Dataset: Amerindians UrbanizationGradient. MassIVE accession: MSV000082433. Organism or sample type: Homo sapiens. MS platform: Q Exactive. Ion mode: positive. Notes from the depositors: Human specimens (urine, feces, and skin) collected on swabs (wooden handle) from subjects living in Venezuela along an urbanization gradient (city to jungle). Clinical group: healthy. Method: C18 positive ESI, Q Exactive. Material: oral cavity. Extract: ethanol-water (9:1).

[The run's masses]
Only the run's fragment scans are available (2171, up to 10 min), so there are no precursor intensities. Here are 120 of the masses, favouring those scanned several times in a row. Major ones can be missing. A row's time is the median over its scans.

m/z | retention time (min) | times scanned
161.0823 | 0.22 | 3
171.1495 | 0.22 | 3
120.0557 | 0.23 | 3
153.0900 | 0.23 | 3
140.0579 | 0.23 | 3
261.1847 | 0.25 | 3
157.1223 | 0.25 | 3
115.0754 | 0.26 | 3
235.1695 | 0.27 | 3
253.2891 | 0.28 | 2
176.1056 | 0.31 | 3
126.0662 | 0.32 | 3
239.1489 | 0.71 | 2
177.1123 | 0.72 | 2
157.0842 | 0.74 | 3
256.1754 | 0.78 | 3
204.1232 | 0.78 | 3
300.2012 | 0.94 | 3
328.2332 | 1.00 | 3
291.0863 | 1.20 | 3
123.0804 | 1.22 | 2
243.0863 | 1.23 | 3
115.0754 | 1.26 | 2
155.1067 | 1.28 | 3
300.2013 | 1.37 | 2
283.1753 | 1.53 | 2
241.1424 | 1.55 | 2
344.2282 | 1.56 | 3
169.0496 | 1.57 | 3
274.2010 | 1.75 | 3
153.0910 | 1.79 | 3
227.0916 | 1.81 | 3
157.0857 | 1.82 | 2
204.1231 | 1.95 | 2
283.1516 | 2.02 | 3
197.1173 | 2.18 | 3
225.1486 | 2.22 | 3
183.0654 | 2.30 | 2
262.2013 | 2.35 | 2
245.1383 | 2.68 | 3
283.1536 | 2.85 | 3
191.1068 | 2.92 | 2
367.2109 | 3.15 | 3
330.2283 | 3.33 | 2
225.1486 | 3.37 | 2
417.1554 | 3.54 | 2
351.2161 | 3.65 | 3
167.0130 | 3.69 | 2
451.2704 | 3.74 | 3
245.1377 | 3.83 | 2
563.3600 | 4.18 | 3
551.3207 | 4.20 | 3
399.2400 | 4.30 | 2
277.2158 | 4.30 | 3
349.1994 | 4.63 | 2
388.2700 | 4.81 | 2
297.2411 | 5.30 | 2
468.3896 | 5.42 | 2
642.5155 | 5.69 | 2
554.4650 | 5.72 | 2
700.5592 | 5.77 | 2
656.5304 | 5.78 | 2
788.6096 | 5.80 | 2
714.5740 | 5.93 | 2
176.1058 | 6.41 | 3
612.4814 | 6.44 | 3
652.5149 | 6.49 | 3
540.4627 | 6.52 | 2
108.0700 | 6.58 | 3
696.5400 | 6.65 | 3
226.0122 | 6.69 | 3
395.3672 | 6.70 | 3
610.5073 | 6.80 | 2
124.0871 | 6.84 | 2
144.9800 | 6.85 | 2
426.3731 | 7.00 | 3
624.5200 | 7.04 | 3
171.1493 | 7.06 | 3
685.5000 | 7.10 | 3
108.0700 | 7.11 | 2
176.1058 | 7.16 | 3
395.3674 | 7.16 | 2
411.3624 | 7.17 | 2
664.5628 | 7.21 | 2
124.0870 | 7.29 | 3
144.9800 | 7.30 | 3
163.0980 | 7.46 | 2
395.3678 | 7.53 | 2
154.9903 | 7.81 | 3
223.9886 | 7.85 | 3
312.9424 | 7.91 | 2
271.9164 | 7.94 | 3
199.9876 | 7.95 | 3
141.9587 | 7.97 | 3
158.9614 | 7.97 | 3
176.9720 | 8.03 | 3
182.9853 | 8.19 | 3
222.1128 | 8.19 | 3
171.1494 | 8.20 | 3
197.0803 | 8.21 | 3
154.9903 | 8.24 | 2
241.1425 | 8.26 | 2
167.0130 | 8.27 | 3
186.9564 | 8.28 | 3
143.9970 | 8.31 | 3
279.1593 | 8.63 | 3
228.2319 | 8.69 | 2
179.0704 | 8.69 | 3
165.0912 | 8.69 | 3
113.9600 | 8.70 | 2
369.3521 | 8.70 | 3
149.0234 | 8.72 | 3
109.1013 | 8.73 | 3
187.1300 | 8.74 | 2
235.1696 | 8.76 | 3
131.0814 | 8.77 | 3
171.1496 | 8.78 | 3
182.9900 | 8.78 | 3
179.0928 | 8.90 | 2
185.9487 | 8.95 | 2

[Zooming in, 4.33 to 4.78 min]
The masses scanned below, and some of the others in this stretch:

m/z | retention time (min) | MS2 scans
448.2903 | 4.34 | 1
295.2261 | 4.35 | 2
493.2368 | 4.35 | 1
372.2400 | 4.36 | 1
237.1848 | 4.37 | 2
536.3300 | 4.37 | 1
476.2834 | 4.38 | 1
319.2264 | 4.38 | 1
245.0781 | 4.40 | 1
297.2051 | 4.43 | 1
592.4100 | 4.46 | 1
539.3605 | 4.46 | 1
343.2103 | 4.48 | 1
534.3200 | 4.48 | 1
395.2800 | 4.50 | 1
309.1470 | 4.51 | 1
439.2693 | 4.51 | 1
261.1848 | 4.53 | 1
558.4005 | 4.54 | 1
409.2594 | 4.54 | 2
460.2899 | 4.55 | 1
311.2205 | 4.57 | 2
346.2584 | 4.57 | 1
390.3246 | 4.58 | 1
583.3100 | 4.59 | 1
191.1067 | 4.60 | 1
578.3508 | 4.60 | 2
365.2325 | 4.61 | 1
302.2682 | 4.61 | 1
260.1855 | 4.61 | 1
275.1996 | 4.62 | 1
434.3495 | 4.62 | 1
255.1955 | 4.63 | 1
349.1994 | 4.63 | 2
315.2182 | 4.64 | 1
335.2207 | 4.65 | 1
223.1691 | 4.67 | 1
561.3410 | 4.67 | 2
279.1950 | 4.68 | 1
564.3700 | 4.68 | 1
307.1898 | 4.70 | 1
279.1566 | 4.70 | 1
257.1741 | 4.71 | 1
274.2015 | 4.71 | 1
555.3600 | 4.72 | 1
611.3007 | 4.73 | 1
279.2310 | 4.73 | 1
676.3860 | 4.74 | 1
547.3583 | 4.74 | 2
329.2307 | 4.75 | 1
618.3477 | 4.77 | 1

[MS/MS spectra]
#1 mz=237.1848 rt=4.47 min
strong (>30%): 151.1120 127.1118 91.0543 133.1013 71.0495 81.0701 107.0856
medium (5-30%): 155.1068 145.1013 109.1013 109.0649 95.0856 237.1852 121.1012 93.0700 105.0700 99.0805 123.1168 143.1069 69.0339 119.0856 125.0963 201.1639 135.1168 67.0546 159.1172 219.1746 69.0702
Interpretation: Composition C15H25O2+; not identified further. Estimated probability 1.00.
Peak formulas, by exact mass: 237.1852 C15H25O2+ precursor | 219.1746 C15H23O+ loss of H2O | 201.1639 C15H21+ loss of 2 H2O | 159.1172 C12H15+ | 155.1068 C9H15O2+ loss of C6H10 | 151.1120 C10H15O+ loss of C5H10O | 143.1069 C8H15O2+ loss of C7H10 | 135.1168 C10H15+ | 127.1118 C8H15O+ | 123.1168 C9H15+ | 119.0856 C9H11+ | 109.1013 C8H13+ | 109.0649 C7H9O+ | 107.0856 C8H11+ | 105.0700 C8H9+ | 99.0805 C6H11O+ | 95.0856 C7H11+ | 93.0700 C7H9+ | 91.0543 C7H7+ | 81.0701 C6H9+ | 71.0495 C4H7O+ | 69.0702 C5H9+ | 69.0339 C4H5O+ | 67.0546 C5H7+

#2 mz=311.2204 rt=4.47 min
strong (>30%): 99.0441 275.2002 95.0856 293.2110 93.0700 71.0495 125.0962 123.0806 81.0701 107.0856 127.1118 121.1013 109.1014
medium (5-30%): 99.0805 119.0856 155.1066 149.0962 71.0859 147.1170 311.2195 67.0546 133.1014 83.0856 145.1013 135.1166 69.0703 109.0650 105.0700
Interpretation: Composition C18H31O4+; not identified further. Estimated probability 1.00.
Peak formulas, by exact mass: 311.2195 C18H31O4+ precursor | 293.2110 C18H29O3+ loss of H2O | 275.2002 C18H27O2+ loss of 2 H2O | 155.1066 C9H15O2+ | 149.0962 C10H13O+ | 147.1170 C11H15+ | 145.1013 C11H13+ | 135.1166 C10H15+ | 127.1118 C8H15O+ | 119.0856 C9H11+ | 109.1014 C8H13+ | 109.0650 C7H9O+ | 107.0856 C8H11+ | 105.0700 C8H9+ | 99.0805 C6H11O+ | 99.0441 C5H7O2+ | 95.0856 C7H11+ | 93.0700 C7H9+ | 83.0856 C6H11+ | 81.0701 C6H9+ | 71.0859 C5H11+ | 71.0495 C4H7O+ | 69.0703 C5H9+ | 67.0546 C5H7+

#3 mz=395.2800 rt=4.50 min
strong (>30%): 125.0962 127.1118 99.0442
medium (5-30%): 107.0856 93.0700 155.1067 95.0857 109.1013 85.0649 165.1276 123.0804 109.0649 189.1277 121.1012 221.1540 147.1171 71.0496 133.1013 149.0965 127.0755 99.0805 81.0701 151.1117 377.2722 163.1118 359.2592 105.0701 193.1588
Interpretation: Composition C23H39O5+; not identified further. Another ion of the same compound would help confirm this. Estimated probability 0.96.
Peak formulas, by exact mass: 359.2592 C23H35O3+ loss of 2 H2O | 221.1540 C14H21O2+ | 193.1588 C13H21O+ | 189.1277 C13H17O+ | 165.1276 C11H17O+ | 163.1118 C11H15O+ | 155.1067 C9H15O2+ | 151.1117 C10H15O+ | 149.0965 C10H13O+ | 147.1171 C11H15+ | 127.1118 C8H15O+ | 127.0755 C7H11O2+ | 109.1013 C8H13+ | 109.0649 C7H9O+ | 107.0856 C8H11+ | 105.0701 C8H9+ | 99.0805 C6H11O+ | 99.0442 C5H7O2+ | 95.0857 C7H11+ | 93.0700 C7H9+ | 85.0649 C5H9O+ | 81.0701 C6H9+ | 71.0496 C4H7O+

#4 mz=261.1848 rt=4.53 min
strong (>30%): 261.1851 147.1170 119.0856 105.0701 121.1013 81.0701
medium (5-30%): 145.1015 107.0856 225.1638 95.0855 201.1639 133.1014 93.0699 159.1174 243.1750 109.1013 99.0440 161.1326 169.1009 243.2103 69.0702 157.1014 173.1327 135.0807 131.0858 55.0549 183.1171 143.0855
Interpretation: Composition C17H25O2+; not identified further. Estimated probability 1.00.
Peak formulas, by exact mass: 261.1851 C17H25O2+ precursor | 243.1750 C17H23O+ loss of H2O | 225.1638 C17H21+ loss of 2 H2O | 201.1639 C15H21+ loss of C2H4O2 | 183.1171 C14H15+ | 173.1327 C13H17+ loss of C4H8O2 | 161.1326 C12H17+ | 159.1174 C12H15+ | 157.1014 C12H13+ | 147.1170 C11H15+ | 145.1015 C11H13+ | 143.0855 C11H11+ | 135.0807 C9H11O+ | 131.0858 C10H11+ | 119.0856 C9H11+ | 109.1013 C8H13+ | 107.0856 C8H11+ | 105.0701 C8H9+ | 99.0440 C5H7O2+ | 95.0855 C7H11+ | 93.0699 C7H9+ | 81.0701 C6H9+ | 69.0702 C5H9+ | 55.0549 C4H7+

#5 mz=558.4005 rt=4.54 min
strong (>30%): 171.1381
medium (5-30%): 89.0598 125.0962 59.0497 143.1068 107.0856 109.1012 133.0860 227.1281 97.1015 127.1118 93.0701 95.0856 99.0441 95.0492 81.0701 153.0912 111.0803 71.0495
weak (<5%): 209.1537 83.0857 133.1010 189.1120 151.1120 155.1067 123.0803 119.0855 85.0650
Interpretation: Formula candidates: C30H56NO8+ 0.76. Under C30H56NO8+: fragments: 227.1281 C12H19O4+, 209.1537 C13H21O2+, 189.1120 C9H17O4+, 171.1381 C10H19O2+, 155.1067 C9H15O2+, 153.0912 C9H13O2+, 151.1120 C10H15O+, 143.1068 C8H15O2+, 127.1118 C8H15O+, 119.0855 C9H11+, 111.0803 C7H11O+, 109.1012 C8H13+, 107.0856 C8H11+, 99.0441 C5H7O2+, 97.1015 C7H13+, 95.0856 C7H11+, 95.0492 C6H7O+, 93.0701 C7H9+, 83.0857 C6H11+, 81.0701 C6H9+, 71.0495 C4H7O+, 59.0497 C3H7O+. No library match.

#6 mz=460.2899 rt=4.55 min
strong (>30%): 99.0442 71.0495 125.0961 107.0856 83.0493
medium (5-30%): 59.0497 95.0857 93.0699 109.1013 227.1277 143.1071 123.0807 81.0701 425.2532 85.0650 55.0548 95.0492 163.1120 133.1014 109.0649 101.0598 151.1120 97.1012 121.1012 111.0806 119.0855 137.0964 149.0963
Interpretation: Ion C23H42NO8+, likely [M+NH4]+ of C23H38O8; structure open. Estimated probability 0.95.
Peak formulas, by exact mass: 425.2532 C23H37O7+ loss of H2O + NH3 | 227.1277 C12H19O4+ | 163.1120 C11H15O+ | 151.1120 C10H15O+ | 149.0963 C10H13O+ | 143.1071 C8H15O2+ | 137.0964 C9H13O+ | 119.0855 C9H11+ | 111.0806 C7H11O+ | 109.1013 C8H13+ | 109.0649 C7H9O+ | 107.0856 C8H11+ | 101.0598 C5H9O2+ | 99.0442 C5H7O2+ | 97.1012 C7H13+ | 95.0857 C7H11+ | 95.0492 C6H7O+ | 93.0699 C7H9+ | 85.0650 C5H9O+ | 83.0493 C5H7O+ | 81.0701 C6H9+ | 71.0495 C4H7O+ | 59.0497 C3H7O+ | 55.0548 C4H7+

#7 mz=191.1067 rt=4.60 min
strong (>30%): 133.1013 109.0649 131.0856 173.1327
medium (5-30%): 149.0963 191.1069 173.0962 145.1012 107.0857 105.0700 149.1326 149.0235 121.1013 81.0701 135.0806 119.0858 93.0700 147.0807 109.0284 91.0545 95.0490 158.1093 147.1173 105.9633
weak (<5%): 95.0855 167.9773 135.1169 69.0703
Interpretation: Composition C12H15O2+; not identified further. Possibly formed in the source. Estimated probability 1.00.
Peak formulas, by exact mass: 191.1069 C12H15O2+ precursor | 173.0962 C12H13O+ loss of H2O | 149.0963 C10H13O+ loss of C2H2O | 147.1173 C11H15+ loss of CO2 | 147.0807 C10H11O+ loss of C2H4O | 145.1012 C11H13+ loss of CH2O2 | 135.1169 C10H15+ loss of C2O2 | 135.0806 C9H11O+ loss of C3H4O | 131.0856 C10H11+ loss of C2H4O2 | 119.0858 C9H11+ loss of C3H4O2 | 109.0649 C7H9O+ loss of C5H6O | 109.0284 C6H5O2+ loss of C6H10 | 107.0857 C8H11+ loss of C4H4O2 | 105.0700 C8H9+ loss of C4H6O2 | 95.0855 C7H11+ loss of C5H4O2 | 95.0490 C6H7O+ loss of C6H8O | 93.0700 C7H9+ loss of C5H6O2 | 91.0545 C7H7+ | 81.0701 C6H9+ | 69.0703 C5H9+

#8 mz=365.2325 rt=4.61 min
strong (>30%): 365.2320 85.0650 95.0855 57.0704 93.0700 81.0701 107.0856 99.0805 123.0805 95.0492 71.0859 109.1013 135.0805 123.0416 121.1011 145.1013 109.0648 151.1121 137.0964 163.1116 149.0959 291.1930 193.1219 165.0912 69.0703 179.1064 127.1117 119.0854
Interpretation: Ion C21H33O5+, likely [M+H]+ of C21H32O5; structure open. Estimated probability 0.84.
Chance of each structure for C21H32O5 [M+H]+: Pteridic acid A, CCC1C=CC2(OC1C)OC(C(C)C=CC=CC(=O)O)C(C)C(O)C2C (0.07) | Galbonolide B, C=C1C=C(C)C(CC)OC(=O)C(C)C(=O)C(O)(CO)CC(C)=CC(C)C1 (0.06) | Mycinamicin IV aglycone, CCC1OC(=O)C=CC(C)C(O)C(C)CC(C)C(=O)C=CC=CC1CO (0.05) | something else (0.82)
Peak formulas, by exact mass: 365.2320 C21H33O5+ precursor | 193.1219 C12H17O2+ | 179.1064 C11H15O2+ | 165.0912 C10H13O2+ | 163.1116 C11H15O+ | 151.1121 C10H15O+ | 149.0959 C10H13O+ | 145.1013 C11H13+ | 137.0964 C9H13O+ | 135.0805 C9H11O+ | 127.1117 C8H15O+ | 119.0854 C9H11+ | 109.1013 C8H13+ | 109.0648 C7H9O+ | 107.0856 C8H11+ | 99.0805 C6H11O+ | 95.0855 C7H11+ | 95.0492 C6H7O+ | 93.0700 C7H9+ | 85.0650 C5H9O+ | 81.0701 C6H9+ | 71.0859 C5H11+ | 69.0703 C5H9+ | 57.0704 C4H9+

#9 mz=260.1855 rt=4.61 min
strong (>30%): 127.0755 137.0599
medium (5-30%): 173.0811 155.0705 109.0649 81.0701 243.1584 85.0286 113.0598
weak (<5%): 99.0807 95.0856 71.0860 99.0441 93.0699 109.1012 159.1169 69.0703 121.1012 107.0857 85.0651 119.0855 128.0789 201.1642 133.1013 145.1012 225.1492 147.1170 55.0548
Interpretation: Composition C13H26NO4+; not identified further. Estimated probability 1.00.
Peak formulas, by exact mass: 243.1584 C13H23O4+ loss of NH3 | 173.0811 C8H13O4+ loss of C5H13N | 137.0599 C8H9O2+ | 127.0755 C7H11O2+ | 113.0598 C6H9O2+ | 109.0649 C7H9O+ | 99.0807 C6H11O+ | 95.0856 C7H11+ | 85.0286 C4H5O2+ | 81.0701 C6H9+ | 71.0860 C5H11+

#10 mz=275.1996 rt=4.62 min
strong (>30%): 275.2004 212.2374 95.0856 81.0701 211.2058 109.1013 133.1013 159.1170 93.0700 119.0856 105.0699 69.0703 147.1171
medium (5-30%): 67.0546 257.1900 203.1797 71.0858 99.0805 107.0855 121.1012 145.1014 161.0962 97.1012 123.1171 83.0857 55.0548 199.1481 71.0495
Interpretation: Composition C18H27O2+; not identified further. Estimated probability 0.99.
Peak formulas, by exact mass: 275.2004 C18H27O2+ precursor | 257.1900 C18H25O+ loss of H2O | 203.1797 C15H23+ loss of C3H4O2 | 199.1481 C15H19+ loss of C3H8O2 | 161.0962 C11H13O+ | 159.1170 C12H15+ | 147.1171 C11H15+ | 145.1014 C11H13+ | 123.1171 C9H15+ | 119.0856 C9H11+ | 109.1013 C8H13+ | 107.0855 C8H11+ | 105.0699 C8H9+ | 99.0805 C6H11O+ | 97.1012 C7H13+ | 95.0856 C7H11+ | 93.0700 C7H9+ | 83.0857 C6H11+ | 81.0701 C6H9+ | 71.0858 C5H11+ | 71.0495 C4H7O+ | 69.0703 C5H9+ | 67.0546 C5H7+ | 55.0548 C4H7+

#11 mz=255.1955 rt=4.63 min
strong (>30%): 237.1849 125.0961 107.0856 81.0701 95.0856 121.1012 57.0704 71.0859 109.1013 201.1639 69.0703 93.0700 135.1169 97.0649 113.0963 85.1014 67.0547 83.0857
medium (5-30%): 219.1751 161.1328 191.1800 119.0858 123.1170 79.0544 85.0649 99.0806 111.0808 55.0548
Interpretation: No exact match. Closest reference: 8-hydroxy-8-(3-octyloxiran-2-yl)octanoic acid, CCCCCCCCC1OC1C(O)CCCCCCC(=O)O ([M+H-H2O]+ 297.2424), shifted by -42.0470 (-C3H6). That gives C15H27O3+. The link is tentative.
Peak formulas, by exact mass: 237.1849 C15H25O2+ loss of H2O | 219.1751 C15H23O+ loss of 2 H2O | 201.1639 C15H21+ loss of 3 H2O | 191.1800 C14H23+ loss of CH2O2 + H2O | 161.1328 C12H17+ | 135.1169 C10H15+ | 123.1170 C9H15+ | 119.0858 C9H11+ | 113.0963 C7H13O+ | 111.0808 C7H11O+ | 109.1013 C8H13+ | 107.0856 C8H11+ | 99.0806 C6H11O+ | 97.0649 C6H9O+ | 95.0856 C7H11+ | 93.0700 C7H9+ | 85.1014 C6H13+ | 85.0649 C5H9O+ | 83.0857 C6H11+ | 81.0701 C6H9+ | 79.0544 C6H7+ | 71.0859 C5H11+ | 69.0703 C5H9+ | 67.0547 C5H7+ | 57.0704 C4H9+ | 55.0548 C4H7+

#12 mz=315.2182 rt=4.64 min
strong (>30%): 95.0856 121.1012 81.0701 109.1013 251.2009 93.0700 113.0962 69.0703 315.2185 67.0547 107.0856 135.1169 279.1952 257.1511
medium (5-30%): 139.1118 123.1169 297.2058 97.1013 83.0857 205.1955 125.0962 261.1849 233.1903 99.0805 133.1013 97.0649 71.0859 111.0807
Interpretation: Composition C17H31O5+; not identified further. Estimated probability 1.00.
Peak formulas, by exact mass: 315.2185 C17H31O5+ precursor | 297.2058 C17H29O4+ loss of H2O | 279.1952 C17H27O3+ loss of 2 H2O | 261.1849 C17H25O2+ loss of 3 H2O | 251.2009 C16H27O2+ loss of CH2O2 + H2O | 233.1903 C16H25O+ | 205.1955 C15H25+ | 139.1118 C9H15O+ | 135.1169 C10H15+ | 123.1169 C9H15+ | 113.0962 C7H13O+ | 111.0807 C7H11O+ | 109.1013 C8H13+ | 107.0856 C8H11+ | 99.0805 C6H11O+ | 97.1013 C7H13+ | 97.0649 C6H9O+ | 95.0856 C7H11+ | 93.0700 C7H9+ | 83.0857 C6H11+ | 81.0701 C6H9+ | 71.0859 C5H11+ | 69.0703 C5H9+ | 67.0547 C5H7+

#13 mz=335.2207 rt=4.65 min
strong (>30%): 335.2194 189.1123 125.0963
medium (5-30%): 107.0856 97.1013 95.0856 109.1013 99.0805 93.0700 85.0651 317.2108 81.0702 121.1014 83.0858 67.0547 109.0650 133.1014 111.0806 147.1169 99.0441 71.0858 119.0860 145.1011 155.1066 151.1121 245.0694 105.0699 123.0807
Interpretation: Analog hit: FA 18:3;O2 | [M+H-H2O]+ | delta +42.0106 | +C2H2O. That gives C20H31O4+. Treat the relationship as a lead only.
Peak formulas, by exact mass: 335.2194 C20H31O4+ precursor | 317.2108 C20H29O3+ loss of H2O | 151.1121 C10H15O+ | 147.1169 C11H15+ | 145.1011 C11H13+ | 119.0860 C9H11+ | 111.0806 C7H11O+ | 109.1013 C8H13+ | 109.0650 C7H9O+ | 107.0856 C8H11+ | 105.0699 C8H9+ | 99.0441 C5H7O2+ | 97.1013 C7H13+ | 95.0856 C7H11+ | 93.0700 C7H9+ | 85.0651 C5H9O+ | 83.0858 C6H11+ | 81.0702 C6H9+ | 67.0547 C5H7+

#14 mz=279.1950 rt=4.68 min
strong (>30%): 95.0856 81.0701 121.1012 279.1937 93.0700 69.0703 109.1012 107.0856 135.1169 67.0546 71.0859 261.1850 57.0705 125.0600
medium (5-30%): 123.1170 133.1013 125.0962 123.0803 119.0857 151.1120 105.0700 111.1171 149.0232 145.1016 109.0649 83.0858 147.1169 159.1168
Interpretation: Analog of FA 18:3;O; mass difference -16.0313, -CH4. Formula C17H26O3, [M+H]+. The scaffold is a hypothesis.
Peak formulas, by exact mass: 279.1937 C17H27O3+ precursor | 261.1850 C17H25O2+ loss of H2O | 159.1168 C12H15+ | 151.1120 C10H15O+ | 147.1169 C11H15+ | 145.1016 C11H13+ | 135.1169 C10H15+ | 123.1170 C9H15+ | 119.0857 C9H11+ | 109.1012 C8H13+ | 109.0649 C7H9O+ | 107.0856 C8H11+ | 105.0700 C8H9+ | 95.0856 C7H11+ | 93.0700 C7H9+ | 83.0858 C6H11+ | 81.0701 C6H9+ | 71.0859 C5H11+ | 69.0703 C5H9+ | 67.0546 C5H7+ | 57.0705 C4H9+

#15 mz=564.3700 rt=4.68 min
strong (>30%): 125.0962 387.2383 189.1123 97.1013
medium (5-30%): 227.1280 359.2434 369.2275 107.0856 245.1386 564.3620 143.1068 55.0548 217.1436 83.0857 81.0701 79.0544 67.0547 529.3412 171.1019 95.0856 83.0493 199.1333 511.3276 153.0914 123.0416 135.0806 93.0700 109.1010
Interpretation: Ion C28H54NO10+, likely [M+NH4]+ of C28H50O10; structure open. Estimated probability 0.94.
Peak formulas, by exact mass: 511.3276 C28H47O8+ loss of 2 H2O + NH3 | 387.2383 C20H35O7+ | 359.2434 C19H35O6+ | 245.1386 C12H21O5+ | 227.1280 C12H19O4+ | 217.1436 C11H21O4+ | 199.1333 C11H19O3+ | 189.1123 C9H17O4+ | 171.1019 C9H15O3+ | 153.0914 C9H13O2+ | 143.1068 C8H15O2+ | 135.0806 C9H11O+ | 109.1010 C8H13+ | 107.0856 C8H11+ | 97.1013 C7H13+ | 95.0856 C7H11+ | 93.0700 C7H9+ | 83.0857 C6H11+ | 83.0493 C5H7O+ | 81.0701 C6H9+ | 79.0544 C6H7+ | 67.0547 C5H7+ | 55.0548 C4H7+

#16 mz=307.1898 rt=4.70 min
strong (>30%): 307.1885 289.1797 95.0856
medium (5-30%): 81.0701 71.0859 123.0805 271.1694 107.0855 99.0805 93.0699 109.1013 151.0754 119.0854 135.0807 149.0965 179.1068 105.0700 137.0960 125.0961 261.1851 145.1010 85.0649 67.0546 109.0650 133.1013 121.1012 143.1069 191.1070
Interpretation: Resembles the [M+H-2H2O]+ spectrum of FA 18:2;O3 (m/z 293.2111); the precursor differs by +O -H2. Ion formula C18H27O4+. Treat the relationship as a lead only.
Peak formulas, by exact mass: 307.1885 C18H27O4+ precursor | 289.1797 C18H25O3+ loss of H2O | 271.1694 C18H23O2+ loss of 2 H2O | 261.1851 C17H25O2+ loss of CH2O2 | 151.0754 C9H11O2+ | 149.0965 C10H13O+ | 145.1010 C11H13+ | 137.0960 C9H13O+ | 135.0807 C9H11O+ | 119.0854 C9H11+ | 109.1013 C8H13+ | 109.0650 C7H9O+ | 107.0855 C8H11+ | 105.0700 C8H9+ | 95.0856 C7H11+ | 93.0699 C7H9+ | 81.0701 C6H9+ | 67.0546 C5H7+

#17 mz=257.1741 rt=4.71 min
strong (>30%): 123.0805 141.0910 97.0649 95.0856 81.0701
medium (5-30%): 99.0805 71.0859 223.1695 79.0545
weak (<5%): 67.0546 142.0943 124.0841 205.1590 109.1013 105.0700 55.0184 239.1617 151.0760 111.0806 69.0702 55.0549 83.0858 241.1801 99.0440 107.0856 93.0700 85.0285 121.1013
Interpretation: Composition C14H25O4+; not identified further. Estimated probability 0.99.
Peak formulas, by exact mass: 141.0910 C8H13O2+ | 99.0805 C6H11O+ | 97.0649 C6H9O+ | 95.0856 C7H11+ | 81.0701 C6H9+ | 79.0545 C6H7+ | 71.0859 C5H11+

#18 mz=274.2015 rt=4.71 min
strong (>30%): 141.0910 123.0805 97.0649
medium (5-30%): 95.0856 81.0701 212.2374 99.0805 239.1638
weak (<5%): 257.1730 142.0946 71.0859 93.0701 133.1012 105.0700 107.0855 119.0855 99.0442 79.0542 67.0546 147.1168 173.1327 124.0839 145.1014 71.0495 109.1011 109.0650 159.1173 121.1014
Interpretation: Ion C14H28NO4+, likely [M+NH4]+ of C14H24O4; structure open. Estimated probability 0.99.
Peak formulas, by exact mass: 239.1638 C14H23O3+ loss of H2O + NH3 | 141.0910 C8H13O2+ | 99.0805 C6H11O+ | 97.0649 C6H9O+ | 95.0856 C7H11+ | 81.0701 C6H9+

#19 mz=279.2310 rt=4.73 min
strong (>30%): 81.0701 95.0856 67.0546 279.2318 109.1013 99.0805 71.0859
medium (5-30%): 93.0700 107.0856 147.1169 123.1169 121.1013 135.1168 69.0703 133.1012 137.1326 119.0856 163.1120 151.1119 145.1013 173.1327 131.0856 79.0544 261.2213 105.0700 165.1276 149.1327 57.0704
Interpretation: Composition C18H31O2+; not identified further. Estimated probability 1.00.
Peak formulas, by exact mass: 279.2318 C18H31O2+ precursor | 261.2213 C18H29O+ loss of H2O | 165.1276 C11H17O+ | 163.1120 C11H15O+ | 151.1119 C10H15O+ | 149.1327 C11H17+ | 147.1169 C11H15+ | 145.1013 C11H13+ | 137.1326 C10H17+ | 135.1168 C10H15+ | 131.0856 C10H11+ | 123.1169 C9H15+ | 119.0856 C9H11+ | 109.1013 C8H13+ | 107.0856 C8H11+ | 105.0700 C8H9+ | 99.0805 C6H11O+ | 95.0856 C7H11+ | 93.0700 C7H9+ | 81.0701 C6H9+ | 79.0544 C6H7+ | 71.0859 C5H11+ | 69.0703 C5H9+ | 67.0546 C5H7+ | 57.0704 C4H9+

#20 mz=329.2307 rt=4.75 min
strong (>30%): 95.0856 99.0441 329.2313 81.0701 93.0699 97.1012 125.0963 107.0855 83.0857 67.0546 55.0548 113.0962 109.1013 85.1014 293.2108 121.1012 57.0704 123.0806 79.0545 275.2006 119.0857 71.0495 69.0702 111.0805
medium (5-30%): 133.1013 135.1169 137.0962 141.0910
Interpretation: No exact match. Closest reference: FA 18:2;O ([M+H]+ 297.2424), shifted by +31.9898 (+O2). Ion C18H33O5+, neutral C18H32O5. Most simply two more oxygens, position undetermined. The formula is firmer than the structure.
Peak formulas, by exact mass: 329.2313 C18H33O5+ precursor | 293.2108 C18H29O3+ loss of 2 H2O | 275.2006 C18H27O2+ loss of 3 H2O | 141.0910 C8H13O2+ | 135.1169 C10H15+ | 119.0857 C9H11+ | 111.0805 C7H11O+ | 109.1013 C8H13+ | 107.0855 C8H11+ | 99.0441 C5H7O2+ | 97.1012 C7H13+ | 95.0856 C7H11+ | 93.0699 C7H9+ | 85.1014 C6H13+ | 83.0857 C6H11+ | 81.0701 C6H9+ | 79.0545 C6H7+ | 71.0495 C4H7O+ | 69.0702 C5H9+ | 67.0546 C5H7+ | 57.0704 C4H9+ | 55.0548 C4H7+

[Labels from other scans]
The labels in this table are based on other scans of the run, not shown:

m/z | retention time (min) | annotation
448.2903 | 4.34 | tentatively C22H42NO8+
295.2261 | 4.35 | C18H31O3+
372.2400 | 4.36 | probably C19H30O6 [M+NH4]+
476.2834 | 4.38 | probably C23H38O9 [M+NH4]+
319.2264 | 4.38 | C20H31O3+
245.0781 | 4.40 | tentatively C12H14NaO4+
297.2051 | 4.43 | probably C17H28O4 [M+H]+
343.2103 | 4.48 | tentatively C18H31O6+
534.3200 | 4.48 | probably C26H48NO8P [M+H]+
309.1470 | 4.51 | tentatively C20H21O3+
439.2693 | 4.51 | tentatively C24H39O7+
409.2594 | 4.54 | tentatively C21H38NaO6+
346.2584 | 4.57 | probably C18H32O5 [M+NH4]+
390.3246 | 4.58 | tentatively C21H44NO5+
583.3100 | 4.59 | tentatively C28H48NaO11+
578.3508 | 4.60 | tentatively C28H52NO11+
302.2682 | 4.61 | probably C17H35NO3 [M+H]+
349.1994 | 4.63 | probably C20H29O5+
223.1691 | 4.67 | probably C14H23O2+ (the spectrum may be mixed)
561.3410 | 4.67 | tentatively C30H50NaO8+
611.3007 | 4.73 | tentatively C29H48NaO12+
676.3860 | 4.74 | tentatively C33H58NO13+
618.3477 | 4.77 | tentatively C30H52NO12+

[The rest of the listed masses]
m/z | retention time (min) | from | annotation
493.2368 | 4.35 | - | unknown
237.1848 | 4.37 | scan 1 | C15H25O2+
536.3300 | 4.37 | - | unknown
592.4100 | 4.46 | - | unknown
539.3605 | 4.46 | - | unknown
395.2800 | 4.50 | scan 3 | probably C23H39O5+
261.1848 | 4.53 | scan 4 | C17H25O2+
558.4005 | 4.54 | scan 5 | unknown
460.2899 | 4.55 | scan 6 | probably C23H38O8 [M+NH4]+
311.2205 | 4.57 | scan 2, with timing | probably [M+H-H2O]+ of the molecule that gives 346.2584 (C18H32O5)
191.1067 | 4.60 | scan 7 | C12H15O2+
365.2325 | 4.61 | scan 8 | probably C21H32O5 [M+H]+
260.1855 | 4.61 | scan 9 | C13H26NO4+
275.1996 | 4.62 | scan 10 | C18H27O2+
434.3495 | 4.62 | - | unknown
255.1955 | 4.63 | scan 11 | C15H27O3+
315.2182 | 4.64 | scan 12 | C17H31O5+
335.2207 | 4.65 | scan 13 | C20H31O4+
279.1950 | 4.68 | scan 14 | probably C17H26O3 [M+H]+
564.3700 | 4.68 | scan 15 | probably C28H50O10 [M+NH4]+
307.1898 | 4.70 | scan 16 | C18H27O4+
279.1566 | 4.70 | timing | probably [M+Na]+ of the molecule that gives 274.2015 (C14H24O4)
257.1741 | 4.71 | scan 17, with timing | probably [M+H]+ of the molecule that gives 274.2015 (C14H24O4)
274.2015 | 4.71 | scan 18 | probably C14H24O4 [M+NH4]+
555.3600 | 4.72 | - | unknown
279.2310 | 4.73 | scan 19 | C18H31O2+
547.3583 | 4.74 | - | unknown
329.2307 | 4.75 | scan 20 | probably C18H32O5 [M+H]+

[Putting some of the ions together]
- At 4.57 min, 2 masses probably come from one molecule, C18H32O5: 346.2584 [M+NH4]+ and 311.2205 [M+H-H2O]+.
- At 4.71 min, 3 masses probably come from one molecule, C14H24O4: 274.2015 [M+NH4]+, 257.1741 [M+H]+ and 279.1566 [M+Na]+.